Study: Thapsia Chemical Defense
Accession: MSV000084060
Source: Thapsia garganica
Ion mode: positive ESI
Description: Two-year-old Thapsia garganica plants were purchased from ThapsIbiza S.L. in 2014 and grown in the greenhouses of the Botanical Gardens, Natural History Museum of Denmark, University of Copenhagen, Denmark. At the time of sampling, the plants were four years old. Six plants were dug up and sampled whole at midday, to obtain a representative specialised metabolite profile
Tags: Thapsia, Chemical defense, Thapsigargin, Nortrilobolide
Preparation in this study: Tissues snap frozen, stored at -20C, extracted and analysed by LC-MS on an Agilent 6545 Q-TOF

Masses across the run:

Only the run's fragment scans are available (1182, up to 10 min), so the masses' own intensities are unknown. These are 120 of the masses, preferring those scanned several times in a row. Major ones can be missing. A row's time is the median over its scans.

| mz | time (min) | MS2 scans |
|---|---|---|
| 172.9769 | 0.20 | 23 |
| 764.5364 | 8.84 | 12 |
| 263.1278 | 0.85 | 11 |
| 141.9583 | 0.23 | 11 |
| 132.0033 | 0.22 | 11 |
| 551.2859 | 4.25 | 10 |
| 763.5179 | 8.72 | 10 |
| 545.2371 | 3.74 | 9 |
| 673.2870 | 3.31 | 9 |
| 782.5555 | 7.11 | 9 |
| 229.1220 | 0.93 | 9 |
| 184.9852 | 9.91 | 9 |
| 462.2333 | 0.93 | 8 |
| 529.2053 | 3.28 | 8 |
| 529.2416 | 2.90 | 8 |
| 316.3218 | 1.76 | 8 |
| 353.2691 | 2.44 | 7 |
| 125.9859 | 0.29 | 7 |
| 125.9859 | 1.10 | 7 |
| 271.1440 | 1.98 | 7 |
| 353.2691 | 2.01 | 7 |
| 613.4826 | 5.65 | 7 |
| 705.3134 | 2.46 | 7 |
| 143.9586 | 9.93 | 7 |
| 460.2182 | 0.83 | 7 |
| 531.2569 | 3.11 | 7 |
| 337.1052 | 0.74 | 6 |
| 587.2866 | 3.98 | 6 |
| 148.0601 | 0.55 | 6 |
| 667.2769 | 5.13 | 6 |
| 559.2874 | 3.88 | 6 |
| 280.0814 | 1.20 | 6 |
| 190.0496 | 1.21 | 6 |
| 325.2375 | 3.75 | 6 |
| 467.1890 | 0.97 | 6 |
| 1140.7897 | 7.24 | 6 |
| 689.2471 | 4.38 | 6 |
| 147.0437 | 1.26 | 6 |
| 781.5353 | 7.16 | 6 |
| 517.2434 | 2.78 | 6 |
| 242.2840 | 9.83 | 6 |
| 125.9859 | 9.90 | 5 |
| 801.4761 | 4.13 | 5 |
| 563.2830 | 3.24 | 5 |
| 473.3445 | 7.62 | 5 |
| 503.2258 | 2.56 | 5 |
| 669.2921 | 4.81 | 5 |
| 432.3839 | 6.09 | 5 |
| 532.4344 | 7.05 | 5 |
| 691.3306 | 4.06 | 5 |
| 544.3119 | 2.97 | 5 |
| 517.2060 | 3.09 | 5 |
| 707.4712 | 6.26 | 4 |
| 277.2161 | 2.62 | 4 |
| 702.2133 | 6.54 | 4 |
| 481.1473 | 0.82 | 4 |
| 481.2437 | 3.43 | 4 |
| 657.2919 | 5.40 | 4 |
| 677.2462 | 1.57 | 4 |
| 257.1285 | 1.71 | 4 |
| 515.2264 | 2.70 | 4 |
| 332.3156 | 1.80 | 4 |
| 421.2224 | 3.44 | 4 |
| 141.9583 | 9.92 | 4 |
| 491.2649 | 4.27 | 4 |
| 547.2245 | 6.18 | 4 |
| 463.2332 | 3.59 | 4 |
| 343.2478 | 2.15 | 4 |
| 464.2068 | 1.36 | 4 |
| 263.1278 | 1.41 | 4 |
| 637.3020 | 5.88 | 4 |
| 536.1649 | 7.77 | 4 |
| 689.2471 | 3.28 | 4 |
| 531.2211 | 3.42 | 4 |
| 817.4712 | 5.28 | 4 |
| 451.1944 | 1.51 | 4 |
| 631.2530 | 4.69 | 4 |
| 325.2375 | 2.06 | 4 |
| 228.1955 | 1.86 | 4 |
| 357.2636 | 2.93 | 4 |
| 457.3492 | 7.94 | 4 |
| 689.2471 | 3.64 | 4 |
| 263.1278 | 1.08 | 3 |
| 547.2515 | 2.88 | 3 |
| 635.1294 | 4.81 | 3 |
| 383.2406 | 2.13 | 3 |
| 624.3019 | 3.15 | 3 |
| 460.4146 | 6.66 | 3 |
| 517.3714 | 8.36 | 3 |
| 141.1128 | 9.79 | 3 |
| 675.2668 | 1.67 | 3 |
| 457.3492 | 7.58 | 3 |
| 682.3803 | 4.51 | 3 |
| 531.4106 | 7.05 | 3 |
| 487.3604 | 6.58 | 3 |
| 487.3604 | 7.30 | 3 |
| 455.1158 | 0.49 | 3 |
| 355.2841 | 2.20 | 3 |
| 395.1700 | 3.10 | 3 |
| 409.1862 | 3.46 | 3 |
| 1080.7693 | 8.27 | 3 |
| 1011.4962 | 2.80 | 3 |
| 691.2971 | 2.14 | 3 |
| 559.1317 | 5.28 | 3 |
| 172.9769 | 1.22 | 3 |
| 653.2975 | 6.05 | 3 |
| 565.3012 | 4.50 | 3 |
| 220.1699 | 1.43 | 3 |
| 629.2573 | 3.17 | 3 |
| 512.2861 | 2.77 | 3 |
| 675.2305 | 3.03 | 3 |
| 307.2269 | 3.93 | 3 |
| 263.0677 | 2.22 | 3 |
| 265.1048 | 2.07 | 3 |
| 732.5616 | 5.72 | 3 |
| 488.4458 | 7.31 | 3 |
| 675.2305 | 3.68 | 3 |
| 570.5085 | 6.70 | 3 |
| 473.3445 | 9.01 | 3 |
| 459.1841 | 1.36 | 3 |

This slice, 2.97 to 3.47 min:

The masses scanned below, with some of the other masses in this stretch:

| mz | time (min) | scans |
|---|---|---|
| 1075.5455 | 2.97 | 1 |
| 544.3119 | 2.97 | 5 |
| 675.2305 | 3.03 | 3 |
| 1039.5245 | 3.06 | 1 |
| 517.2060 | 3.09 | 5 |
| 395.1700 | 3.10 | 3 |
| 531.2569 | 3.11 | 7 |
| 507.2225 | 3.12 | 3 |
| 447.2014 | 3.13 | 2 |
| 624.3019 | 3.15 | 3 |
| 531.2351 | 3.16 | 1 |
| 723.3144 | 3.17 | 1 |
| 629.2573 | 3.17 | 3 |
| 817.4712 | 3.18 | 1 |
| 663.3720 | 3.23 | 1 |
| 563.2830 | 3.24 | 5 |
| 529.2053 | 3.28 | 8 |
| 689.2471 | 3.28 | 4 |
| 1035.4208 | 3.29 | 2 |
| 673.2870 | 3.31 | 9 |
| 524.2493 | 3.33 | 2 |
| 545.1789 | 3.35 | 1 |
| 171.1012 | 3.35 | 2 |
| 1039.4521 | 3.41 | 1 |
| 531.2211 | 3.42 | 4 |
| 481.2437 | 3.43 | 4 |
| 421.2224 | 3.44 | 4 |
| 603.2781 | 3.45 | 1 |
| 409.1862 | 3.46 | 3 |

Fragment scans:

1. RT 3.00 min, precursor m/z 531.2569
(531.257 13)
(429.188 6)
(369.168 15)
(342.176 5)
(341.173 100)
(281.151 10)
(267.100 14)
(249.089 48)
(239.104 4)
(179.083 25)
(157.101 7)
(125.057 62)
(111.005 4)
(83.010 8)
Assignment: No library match. Candidate ion formulas, none certain: C27H40NaO9+ 0.34. Low-mass fragments fit 157.101 C12H13+.

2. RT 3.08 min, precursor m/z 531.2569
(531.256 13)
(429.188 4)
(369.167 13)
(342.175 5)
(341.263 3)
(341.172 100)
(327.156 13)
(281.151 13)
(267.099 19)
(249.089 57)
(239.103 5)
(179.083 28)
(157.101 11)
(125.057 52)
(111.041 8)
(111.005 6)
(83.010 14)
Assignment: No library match. Candidate ion formulas, none certain: C27H40NaO9+ 0.15. Low-mass fragments fit 157.101 C12H13+.

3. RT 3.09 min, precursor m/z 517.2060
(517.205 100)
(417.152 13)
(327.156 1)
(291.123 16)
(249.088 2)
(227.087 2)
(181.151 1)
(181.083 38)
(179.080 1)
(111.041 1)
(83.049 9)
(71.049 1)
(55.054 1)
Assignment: C25H34NaO10+; most likely C25H34O10 as [M+Na]+. No structure assigned. Confidence 0.87.
Candidates for C25H34O10 [M+Na]+, with the chance of each:
  0.48 CC=C(C)C(=O)OC(c1cc(OC)c2c(c1)OCO2)C(C)OC(=O)C(C)(O)C(C)OC(=O)CCC
  0.09 CC=C(C)C(=O)OC(c1cc(OC)c2c(c1)OCO2)C(C)OC(=O)C(O)C(C)OC(=O)CC(C)C
  0.03 COc1cc(C(OC(=O)C=C(C)C)C(C)OC(=O)C(O)C(C)OC(=O)CC(C)C)cc2c1OCO2
  0.40 none of these
Fragment ions:
  83.049: C5H7O+
  181.083: C8H14NaO3+
  227.087: C9H16NaO5+
  249.088: C15H14NaO2+
  291.123: C16H19O5+
  517.205: precursor

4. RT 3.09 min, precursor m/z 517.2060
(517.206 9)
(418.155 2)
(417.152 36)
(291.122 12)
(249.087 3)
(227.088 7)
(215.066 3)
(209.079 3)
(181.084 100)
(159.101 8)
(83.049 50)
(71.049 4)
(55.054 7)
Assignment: C25H34NaO10+; most likely C25H34O10 as [M+Na]+. No structure assigned. Confidence 0.87.
Candidates for C25H34O10 [M+Na]+, with the chance of each:
  0.48 CC=C(C)C(=O)OC(c1cc(OC)c2c(c1)OCO2)C(C)OC(=O)C(C)(O)C(C)OC(=O)CCC
  0.09 CC=C(C)C(=O)OC(c1cc(OC)c2c(c1)OCO2)C(C)OC(=O)C(O)C(C)OC(=O)CC(C)C
  0.03 COc1cc(C(OC(=O)C=C(C)C)C(C)OC(=O)C(O)C(C)OC(=O)CC(C)C)cc2c1OCO2
  0.40 none of these
Fragment ions:
  55.054: C4H7+
  83.049: C5H7O+
  159.101: C8H15O3+
  181.084: C8H14NaO3+
  227.088: C9H16NaO5+
  291.122: C16H19O5+
  517.206: precursor

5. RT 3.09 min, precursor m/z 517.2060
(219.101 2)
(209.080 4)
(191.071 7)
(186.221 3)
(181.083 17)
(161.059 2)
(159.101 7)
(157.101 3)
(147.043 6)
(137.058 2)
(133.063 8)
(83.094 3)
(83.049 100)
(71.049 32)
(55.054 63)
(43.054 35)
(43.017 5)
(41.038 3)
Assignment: [M+Na]+ of C25H34O10; best candidate, uncertain: CC=C(C)C(=O)OC(c1cc(OC)c2c(c1)OCO2)C(C)OC(=O)C(C)(O)C(C)OC(=O)CCC. Confidence 0.57.
Candidates for C25H34O10 [M+Na]+, with the chance of each:
  0.57 CC=C(C)C(=O)OC(c1cc(OC)c2c(c1)OCO2)C(C)OC(=O)C(C)(O)C(C)OC(=O)CCC
  0.43 none of these
Fragment ions:
  43.017: C2H3O+
  43.054: C3H7+
  55.054: C4H7+
  71.049: C4H7O+
  83.049: C5H7O+
  133.063: C7H10NaO+
  147.043: C9H7O2+
  159.101: C8H15O3+
  181.083: C8H14NaO3+
  191.071: C11H11O3+

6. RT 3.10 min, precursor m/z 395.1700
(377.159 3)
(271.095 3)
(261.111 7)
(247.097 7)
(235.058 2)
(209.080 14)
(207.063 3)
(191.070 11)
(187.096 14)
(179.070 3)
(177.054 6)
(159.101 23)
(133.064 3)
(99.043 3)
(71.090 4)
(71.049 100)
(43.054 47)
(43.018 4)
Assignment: Ion formula probably C20H27O8+. Confidence 0.51.
Candidates for C20H28O9 [M+H-H2O]+, with the chance of each:
  0.18 CCCC(=O)OC(C)C(C)(O)C(=O)OC(C)C(O)c1cc(OC)c2c(c1)OCO2
  0.82 none of these
Fragment ions:
  43.054: C3H7+
  71.049: C4H7O+
  159.101: C8H15O3+
  177.054: C10H9O3+
  187.096: C9H15O4+
  191.070: C11H11O3+
  209.080: C11H13O4+
  247.097: C14H15O4+
  261.111: C15H17O4+

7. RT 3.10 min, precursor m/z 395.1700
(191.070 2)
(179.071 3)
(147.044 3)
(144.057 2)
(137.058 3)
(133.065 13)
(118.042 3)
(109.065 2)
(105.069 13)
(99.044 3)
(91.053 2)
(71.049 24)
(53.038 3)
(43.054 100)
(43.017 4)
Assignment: C20H27O8+; most likely C20H26O8 as [M+H]+. No structure assigned. This scan alone may not settle the call. Confidence 0.81.
Fragment ions:
  43.017: C2H3O+
  43.054: C3H7+
  71.049: C4H7O+
  105.069: C8H9+
  133.065: C9H9O+

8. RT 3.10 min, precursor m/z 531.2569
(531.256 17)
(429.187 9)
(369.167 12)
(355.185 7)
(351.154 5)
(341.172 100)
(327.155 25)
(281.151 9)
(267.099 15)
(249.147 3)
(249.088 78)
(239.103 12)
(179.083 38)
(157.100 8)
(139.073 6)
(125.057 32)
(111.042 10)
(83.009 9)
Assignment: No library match. Candidate ion formulas, none certain: C27H40NaO9+ 0.17.

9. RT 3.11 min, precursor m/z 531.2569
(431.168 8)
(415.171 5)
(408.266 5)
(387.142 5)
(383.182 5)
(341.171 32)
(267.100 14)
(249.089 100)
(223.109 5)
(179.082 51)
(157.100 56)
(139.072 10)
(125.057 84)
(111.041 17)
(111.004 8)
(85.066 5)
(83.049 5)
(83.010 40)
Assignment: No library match. Candidate ion formulas, none certain: C27H40NaO9+ 0.12.

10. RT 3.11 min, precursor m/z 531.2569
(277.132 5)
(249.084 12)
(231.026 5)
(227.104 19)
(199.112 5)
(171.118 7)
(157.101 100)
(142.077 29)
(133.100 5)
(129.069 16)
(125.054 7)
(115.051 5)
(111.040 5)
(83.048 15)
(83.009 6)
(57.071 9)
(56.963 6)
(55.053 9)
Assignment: C27H40NaO9+; most likely C27H40O9 as [M+Na]+. No structure assigned. Another ion of the same compound would help confirm this. Confidence 0.81.
Fragment ions:
  55.053: C4H7+
  57.071: C4H9+
  83.009: C2H4NaO2+
  83.048: C5H7O+
  111.040: C4H8NaO2+
  129.069: C10H9+
  133.100: C10H13+
  142.077: C11H10+•
  157.101: C12H13+
  199.112: C14H15O+
  231.026: C10H8NaO5+

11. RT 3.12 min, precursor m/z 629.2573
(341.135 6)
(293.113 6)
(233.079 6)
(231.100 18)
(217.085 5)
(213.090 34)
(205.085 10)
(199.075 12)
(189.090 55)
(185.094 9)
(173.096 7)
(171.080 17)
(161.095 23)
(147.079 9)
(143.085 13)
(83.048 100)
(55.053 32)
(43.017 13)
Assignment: Ion formula probably C31H42NaO12+. This scan alone may not settle the call. Confidence 0.81.
Fragment ions:
  43.017: C2H3O+
  55.053: C4H7+
  83.048: C5H7O+
  143.085: C11H11+
  147.079: C10H11O+
  161.095: C11H13O+
  171.080: C12H11O+
  173.096: C12H13O+
  185.094: C13H13O+
  189.090: C12H13O2+
  199.075: C13H11O2+
  205.085: C12H13O3+
  213.090: C14H13O2+
  217.085: C13H13O3+
  233.079: C13H13O4+
  293.113: C17H18NaO3+

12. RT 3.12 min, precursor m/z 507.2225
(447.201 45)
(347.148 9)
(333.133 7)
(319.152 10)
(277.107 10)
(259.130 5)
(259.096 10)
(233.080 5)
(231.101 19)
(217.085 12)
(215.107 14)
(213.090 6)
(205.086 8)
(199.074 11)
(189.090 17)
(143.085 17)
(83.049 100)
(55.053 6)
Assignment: Ion formula probably C26H35O10+. Confidence 0.64.
Fragment ions:
  55.053: C4H7+
  83.049: C5H7O+
  143.085: C11H11+
  189.090: C12H13O2+
  199.074: C13H11O2+
  205.086: C12H13O3+
  213.090: C14H13O2+
  215.107: C14H15O2+
  217.085: C13H13O3+
  231.101: C14H15O3+
  233.080: C13H13O4+
  259.096: C15H15O4+
  259.130: C16H19O3+
  277.107: C15H17O5+
  319.152: C18H23O5+
  333.133: C18H21O6+
  347.148: C19H23O6+
  447.201: C24H31O8+ loss of C2H4O2

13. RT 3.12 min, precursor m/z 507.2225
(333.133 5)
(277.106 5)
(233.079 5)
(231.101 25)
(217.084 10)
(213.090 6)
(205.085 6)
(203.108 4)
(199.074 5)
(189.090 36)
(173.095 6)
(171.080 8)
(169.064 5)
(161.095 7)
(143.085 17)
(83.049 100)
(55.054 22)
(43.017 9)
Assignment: Ion formula probably C26H35O10+. Confidence 0.64.
Fragment ions:
  43.017: C2H3O+
  55.054: C4H7+
  83.049: C5H7O+
  143.085: C11H11+
  161.095: C11H13O+
  169.064: C12H9O+
  171.080: C12H11O+
  173.095: C12H13O+
  189.090: C12H13O2+
  199.074: C13H11O2+
  205.085: C12H13O3+
  213.090: C14H13O2+
  217.084: C13H13O3+
  231.101: C14H15O3+
  233.079: C13H13O4+
  277.106: C15H17O5+
  333.133: C18H21O6+

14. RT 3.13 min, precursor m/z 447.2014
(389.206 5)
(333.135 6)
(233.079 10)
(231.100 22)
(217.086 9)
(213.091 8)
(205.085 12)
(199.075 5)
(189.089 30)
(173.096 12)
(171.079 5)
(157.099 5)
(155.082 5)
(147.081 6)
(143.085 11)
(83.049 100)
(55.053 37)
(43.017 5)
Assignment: C24H31O8+; most likely C24H30O8 as [M+H]+. No structure assigned. Confidence 0.79.
Fragment ions:
  43.017: C2H3O+
  55.053: C4H7+
  83.049: C5H7O+
  143.085: C11H11+
  147.081: C10H11O+
  157.099: C12H13+
  171.079: C12H11O+
  173.096: C12H13O+
  189.089: C12H13O2+
  199.075: C13H11O2+
  205.085: C12H13O3+
  213.091: C14H13O2+
  217.086: C13H13O3+
  231.100: C14H15O3+
  233.079: C13H13O4+

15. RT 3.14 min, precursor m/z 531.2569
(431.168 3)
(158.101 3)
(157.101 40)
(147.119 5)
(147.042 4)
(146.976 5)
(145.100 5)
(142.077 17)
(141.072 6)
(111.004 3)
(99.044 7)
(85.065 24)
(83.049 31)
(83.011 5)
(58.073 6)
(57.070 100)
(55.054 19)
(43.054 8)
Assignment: Ion formula probably C27H40NaO9+. Another ion of the same compound would help confirm this. Confidence 0.51.
Fragment ions:
  43.054: C3H7+
  55.054: C4H7+
  57.070: C4H9+
  83.011: C2H4NaO2+
  83.049: C5H7O+
  85.065: C5H9O+
  99.044: C5H7O2+
  142.077: C11H10+•
  145.100: C11H13+
  157.101: C12H13+

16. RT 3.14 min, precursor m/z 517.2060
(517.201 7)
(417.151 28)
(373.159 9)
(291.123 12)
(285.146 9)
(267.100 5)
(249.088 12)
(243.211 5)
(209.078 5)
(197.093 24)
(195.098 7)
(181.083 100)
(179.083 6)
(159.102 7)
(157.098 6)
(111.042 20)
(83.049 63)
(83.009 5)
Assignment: C25H34NaO10+; most likely C25H34O10 as [M+Na]+. No structure assigned. Confidence 0.80.
Candidates for C25H34O10 [M+Na]+, with the chance of each:
  0.48 CC=C(C)C(=O)OC(c1cc(OC)c2c(c1)OCO2)C(C)OC(=O)C(C)(O)C(C)OC(=O)CCC
  0.09 CC=C(C)C(=O)OC(c1cc(OC)c2c(c1)OCO2)C(C)OC(=O)C(O)C(C)OC(=O)CC(C)C
  0.03 COc1cc(C(OC(=O)C=C(C)C)C(C)OC(=O)C(O)C(C)OC(=O)CC(C)C)cc2c1OCO2
  0.40 none of these
Fragment ions:
  83.009: C2H4NaO2+
  83.049: C5H7O+
  111.042: C4H8NaO2+
  159.102: C8H15O3+
  181.083: C8H14NaO3+
  195.098: C9H16NaO3+
  197.093: C12H14NaO+
  209.078: C9H14NaO4+
  243.211: C18H27+
  291.123: C16H19O5+
  373.159: C19H26NaO6+
  517.201: precursor

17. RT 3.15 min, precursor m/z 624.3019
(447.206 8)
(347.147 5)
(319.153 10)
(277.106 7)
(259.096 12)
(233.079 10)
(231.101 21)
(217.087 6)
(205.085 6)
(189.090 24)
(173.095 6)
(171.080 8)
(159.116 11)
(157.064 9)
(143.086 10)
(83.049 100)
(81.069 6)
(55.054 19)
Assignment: C31H46NO12+; most likely C31H42O12 as [M+NH4]+. No structure assigned. Confidence 0.95.
Fragment ions:
  55.054: C4H7+
  81.069: C6H9+
  83.049: C5H7O+
  143.086: C11H11+
  157.064: C11H9O+
  159.116: C12H15+
  171.080: C12H11O+
  173.095: C12H13O+
  189.090: C12H13O2+
  205.085: C12H13O3+
  217.087: C13H13O3+
  231.101: C14H15O3+
  233.079: C13H13O4+
  259.096: C15H15O4+
  277.106: C15H17O5+
  319.153: C18H23O5+
  347.147: C19H23O6+

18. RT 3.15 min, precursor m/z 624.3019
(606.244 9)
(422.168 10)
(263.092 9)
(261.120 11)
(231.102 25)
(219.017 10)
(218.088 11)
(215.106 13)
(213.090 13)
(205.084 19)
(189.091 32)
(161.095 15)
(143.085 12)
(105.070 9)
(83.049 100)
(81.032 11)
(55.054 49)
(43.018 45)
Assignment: C31H46NO12+; most likely C31H42O12 as [M+NH4]+. No structure assigned. Confidence 0.92. Likely class: Carboxylic acids and derivatives. This scan alone may not settle the call.
Candidates for C31H42O12 [M+NH4]+, with the chance of each:
  0.17 CC=C(C)C(=O)OC1C(C)=C2C(C1OC(=O)C(C)=CC)C(C)(OC(C)=O)CC(OC(=O)CCC)C1(O)C2OC(=O)C1(C)O
  0.05 CC=C(C)C(=O)OC1C(C)=C2C(C1OC(=O)C=C(C)C)C(C)(OC(C)=O)CC(OC(=O)CCC)C1(O)C2OC(=O)C1(C)O (in silico)
  0.78 none of these
Fragment ions:
  43.018: C2H3O+
  55.054: C4H7+
  83.049: C5H7O+
  105.070: C8H9+
  143.085: C11H11+
  161.095: C11H13O+
  189.091: C12H13O2+
  205.084: C12H13O3+
  213.090: C14H13O2+
  215.106: C14H15O2+
  231.102: C14H15O3+

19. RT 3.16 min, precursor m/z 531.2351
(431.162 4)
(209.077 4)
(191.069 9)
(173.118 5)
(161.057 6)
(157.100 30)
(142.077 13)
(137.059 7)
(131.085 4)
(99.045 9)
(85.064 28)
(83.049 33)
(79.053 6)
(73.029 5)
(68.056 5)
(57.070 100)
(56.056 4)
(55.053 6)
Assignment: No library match. Candidate ion formulas, none certain: C30H36NaO7+ 0.22. Low-mass fragments fit 73.029 C3H5O2+, 57.070 C4H9+, 55.053 C4H7+.

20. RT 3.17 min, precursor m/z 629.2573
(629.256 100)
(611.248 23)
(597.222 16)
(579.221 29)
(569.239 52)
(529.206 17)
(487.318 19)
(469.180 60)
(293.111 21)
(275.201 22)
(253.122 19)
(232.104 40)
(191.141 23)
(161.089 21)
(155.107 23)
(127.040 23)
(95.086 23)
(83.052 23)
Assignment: Appears at about the same time as scan 17, and the two masses fit one molecule, C31H42O12, as [M+NH4]+ there and [M+Na]+ here. That would make the ion C31H42NaO12+.
Fragment ions:
  95.086: C7H11+
  155.107: C9H15O2+
  253.122: C17H17O2+
  275.201: C18H27O2+
  569.239: C31H37O10+
  611.248: C31H40NaO11+ loss of H2O
  629.256: precursor

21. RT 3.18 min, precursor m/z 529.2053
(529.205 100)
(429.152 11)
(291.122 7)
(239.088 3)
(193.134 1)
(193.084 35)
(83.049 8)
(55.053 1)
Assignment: Likely Neohelmanthicin A, CC=C(C)C(=O)OC(c1cc(OC)c2c(c1)OCO2)C(C)OC(=O)C(C)(O)C(C)OC(=O)C(C)=CC (C26H34O10, [M+Na]+). Confidence 0.73. Likely class: Benzodioxoles.
Candidates for C26H34O10 [M+Na]+, with the chance of each:
  0.73 Neohelmanthicin A, CC=C(C)C(=O)OC(c1cc(OC)c2c(c1)OCO2)C(C)OC(=O)C(C)(O)C(C)OC(=O)C(C)=CC
  0.03 CC=C(C)C(=O)OC(c1cc(OC)c2c(c1)OCO2)C(C)OC(=O)C(C)(OC(=O)C(C)=CC)C(C)O
  0.24 none of these
Fragment ions:
  83.049: C5H7O+ (piece *C(=O)C(C)=CC)
  193.084: C9H14NaO3+
  239.088: C10H16NaO5+
  291.122: C16H19O5+ (piece *C(C)C(OC(=O)C(C)=CC)c1cc(OC)c2c(c1)OCO2)
  529.205: precursor

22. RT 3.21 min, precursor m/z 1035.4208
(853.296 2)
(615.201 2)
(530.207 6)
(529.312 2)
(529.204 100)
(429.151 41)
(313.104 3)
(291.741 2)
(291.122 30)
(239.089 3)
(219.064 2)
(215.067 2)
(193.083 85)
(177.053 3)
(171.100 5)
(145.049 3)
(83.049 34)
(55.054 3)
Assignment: Comes out with scan 21, and the two masses fit one molecule, C26H34O10, as [M+Na]+ there and [2M+Na]+ here. So this ion is probably C52H68NaO20+.
Fragment ions:
  83.049: C5H7O+
  171.100: C9H15O3+
  193.083: C9H14NaO3+
  291.122: C16H19O5+

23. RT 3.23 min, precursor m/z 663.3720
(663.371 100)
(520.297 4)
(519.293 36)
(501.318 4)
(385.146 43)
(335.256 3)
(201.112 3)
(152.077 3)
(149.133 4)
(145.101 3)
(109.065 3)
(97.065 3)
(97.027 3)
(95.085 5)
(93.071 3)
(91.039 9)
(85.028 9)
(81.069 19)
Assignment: Ion formula probably C36H55O11+. Confidence 0.50.
Fragment ions:
  81.069: C6H9+
  85.028: C4H5O2+
  91.039: C3H7O3+
  95.085: C7H11+
  97.027: C5H5O2+
  97.065: C6H9O+
  109.065: C7H9O+
  145.101: C11H13+
  201.112: C10H17O4+
  335.256: C21H35O3+
  385.146: C18H25O9+
  501.318: C30H45O6+
  519.293: C29H43O8+
  663.371: precursor

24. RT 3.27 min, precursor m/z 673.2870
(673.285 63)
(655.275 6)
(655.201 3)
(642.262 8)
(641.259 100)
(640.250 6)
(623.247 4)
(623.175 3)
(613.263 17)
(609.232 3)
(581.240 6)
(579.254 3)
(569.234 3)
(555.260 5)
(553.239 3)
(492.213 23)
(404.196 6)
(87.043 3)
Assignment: C36H41N4O9+; most likely C36H40N4O9 as [M+H]+. No structure assigned. Confidence 0.95. Likely class: Tetrapyrroles and derivatives.
Fragment ions:
  404.196: C24H26N3O3+
  581.240: C33H33N4O6+ loss of C3H8O3
  613.263: C34H37N4O7+ loss of C2H4O2
  623.247: C35H35N4O7+
  641.259: C35H37N4O8+ loss of CH4O
  655.275: C36H39N4O8+ loss of H2O
  673.285: precursor

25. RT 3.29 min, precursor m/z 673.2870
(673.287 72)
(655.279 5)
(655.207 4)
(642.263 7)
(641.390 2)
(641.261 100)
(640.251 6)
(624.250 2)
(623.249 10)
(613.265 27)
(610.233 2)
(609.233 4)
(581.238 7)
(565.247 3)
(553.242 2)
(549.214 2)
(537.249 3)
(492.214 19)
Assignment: C36H41N4O9+; most likely C36H40N4O9 as [M+H]+. No structure assigned. Confidence 0.95. Likely class: Tetrapyrroles and derivatives.
Fragment ions:
  581.238: C33H33N4O6+ loss of C3H8O3
  613.265: C34H37N4O7+ loss of C2H4O2
  623.249: C35H35N4O7+
  641.261: C35H37N4O8+ loss of CH4O
  673.287: precursor

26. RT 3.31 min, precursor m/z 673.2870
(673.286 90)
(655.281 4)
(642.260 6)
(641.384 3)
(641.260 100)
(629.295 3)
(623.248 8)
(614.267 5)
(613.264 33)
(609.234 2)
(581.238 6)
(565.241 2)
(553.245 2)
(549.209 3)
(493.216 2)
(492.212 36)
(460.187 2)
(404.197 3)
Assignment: C36H41N4O9+; most likely C36H40N4O9 as [M+H]+. No structure assigned. Confidence 0.96. Likely class: Tetrapyrroles and derivatives.
Fragment ions:
  581.238: C33H33N4O6+ loss of C3H8O3
  613.264: C34H37N4O7+ loss of C2H4O2
  623.248: C35H35N4O7+
  641.260: C35H37N4O8+ loss of CH4O
  673.286: precursor

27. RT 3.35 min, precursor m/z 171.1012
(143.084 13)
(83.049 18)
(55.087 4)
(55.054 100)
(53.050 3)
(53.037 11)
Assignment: Ion formula C9H15O3+; adduct and structure open. May be an in-source fragment. Confidence 0.96.
Fragment ions:
  55.054: C4H7+
  83.049: C5H7O+ loss of C4H8O2

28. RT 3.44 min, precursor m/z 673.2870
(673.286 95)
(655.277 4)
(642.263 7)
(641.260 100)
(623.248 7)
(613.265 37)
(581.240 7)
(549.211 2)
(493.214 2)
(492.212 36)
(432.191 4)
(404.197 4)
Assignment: C36H41N4O9+; most likely C36H40N4O9 as [M+H]+. No structure assigned. Confidence 0.98. Likely class: Tetrapyrroles and derivatives.
Fragment ions:
  581.240: C33H33N4O6+ loss of C3H8O3
  613.265: C34H37N4O7+ loss of C2H4O2
  623.248: C35H35N4O7+
  641.260: C35H37N4O8+ loss of CH4O
  673.286: precursor

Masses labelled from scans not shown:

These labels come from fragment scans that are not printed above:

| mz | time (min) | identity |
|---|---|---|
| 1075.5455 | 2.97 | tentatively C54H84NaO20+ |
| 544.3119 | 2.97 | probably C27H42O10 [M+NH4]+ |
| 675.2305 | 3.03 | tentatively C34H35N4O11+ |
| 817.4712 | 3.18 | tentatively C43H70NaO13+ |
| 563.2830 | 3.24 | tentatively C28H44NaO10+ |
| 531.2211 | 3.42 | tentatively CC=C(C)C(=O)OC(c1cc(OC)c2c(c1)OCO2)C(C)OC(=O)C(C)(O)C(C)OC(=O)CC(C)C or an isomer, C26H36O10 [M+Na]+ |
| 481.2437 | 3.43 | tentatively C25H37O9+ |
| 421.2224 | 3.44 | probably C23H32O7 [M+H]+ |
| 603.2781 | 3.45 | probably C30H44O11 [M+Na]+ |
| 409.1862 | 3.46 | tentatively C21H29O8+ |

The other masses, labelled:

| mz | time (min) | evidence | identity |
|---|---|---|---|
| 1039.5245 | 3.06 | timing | probably [2M+Na]+ of the molecule that gives 531.2569 (C27H40O9) |
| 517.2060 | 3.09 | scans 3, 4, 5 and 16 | tentatively CC=C(C)C(=O)OC(c1cc(OC)c2c(c1)OCO2)C(C)OC(=O)C(C)(O)C(C)OC(=O)CCC, C25H34O10 [M+Na]+ |
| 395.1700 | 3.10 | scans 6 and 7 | probably C20H26O8 [M+H]+ |
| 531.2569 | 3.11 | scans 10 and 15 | probably C27H40O9 [M+Na]+ |
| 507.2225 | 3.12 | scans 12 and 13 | tentatively C26H35O10+ |
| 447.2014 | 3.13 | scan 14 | probably C24H30O8 [M+H]+ |
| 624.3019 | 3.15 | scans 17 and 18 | probably C31H42O12 [M+NH4]+ |
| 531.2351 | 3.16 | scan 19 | unlabelled |
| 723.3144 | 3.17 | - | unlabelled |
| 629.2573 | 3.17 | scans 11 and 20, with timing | probably [M+Na]+ of the molecule that gives 624.3019 (C31H42O12) |
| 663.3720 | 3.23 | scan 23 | tentatively C36H55O11+ |
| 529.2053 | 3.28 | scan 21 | likely Neohelmanthicin A, C26H34O10 [M+Na]+ |
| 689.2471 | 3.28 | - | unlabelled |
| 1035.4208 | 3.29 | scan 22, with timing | probably [2M+Na]+ of the molecule that gives 529.2053 (likely Neohelmanthicin A) |
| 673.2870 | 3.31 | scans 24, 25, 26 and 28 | probably C36H40N4O9 [M+H]+ |
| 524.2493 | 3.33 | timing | probably [M+NH4]+ of the molecule that gives 529.2053 (likely Neohelmanthicin A) |
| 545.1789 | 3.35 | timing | probably [M+K]+ of the molecule that gives 529.2053 (likely Neohelmanthicin A) |
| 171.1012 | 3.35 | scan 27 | C9H15O3+ |
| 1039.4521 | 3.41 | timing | probably [2M+Na]+ of the molecule that gives 531.2211 (C26H36O10) |

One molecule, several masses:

- At 3.11 min, 2 masses probably come from one molecule, C27H40O9: 531.2569 [M+Na]+ and 1039.5245 [2M+Na]+.
- At 3.15 min, 2 masses probably come from one molecule, C31H42O12: 624.3019 [M+NH4]+ and 629.2573 [M+Na]+.
- At 3.28 min, 4 masses probably come from one molecule, likely Neohelmanthicin A (C26H34O10): 529.2053 [M+Na]+, 524.2493 [M+NH4]+, 545.1789 [M+K]+ and 1035.4208 [2M+Na]+.
- At 3.42 min, 2 masses probably come from one molecule, tentatively CC=C(C)C(=O)OC(c1cc(OC)c2c(c1)OCO2)C(C)OC(=O)C(C)(O)C(C)OC(=O)CC(C)C or an isomer (C26H36O10): 531.2211 [M+Na]+ and 1039.4521 [2M+Na]+.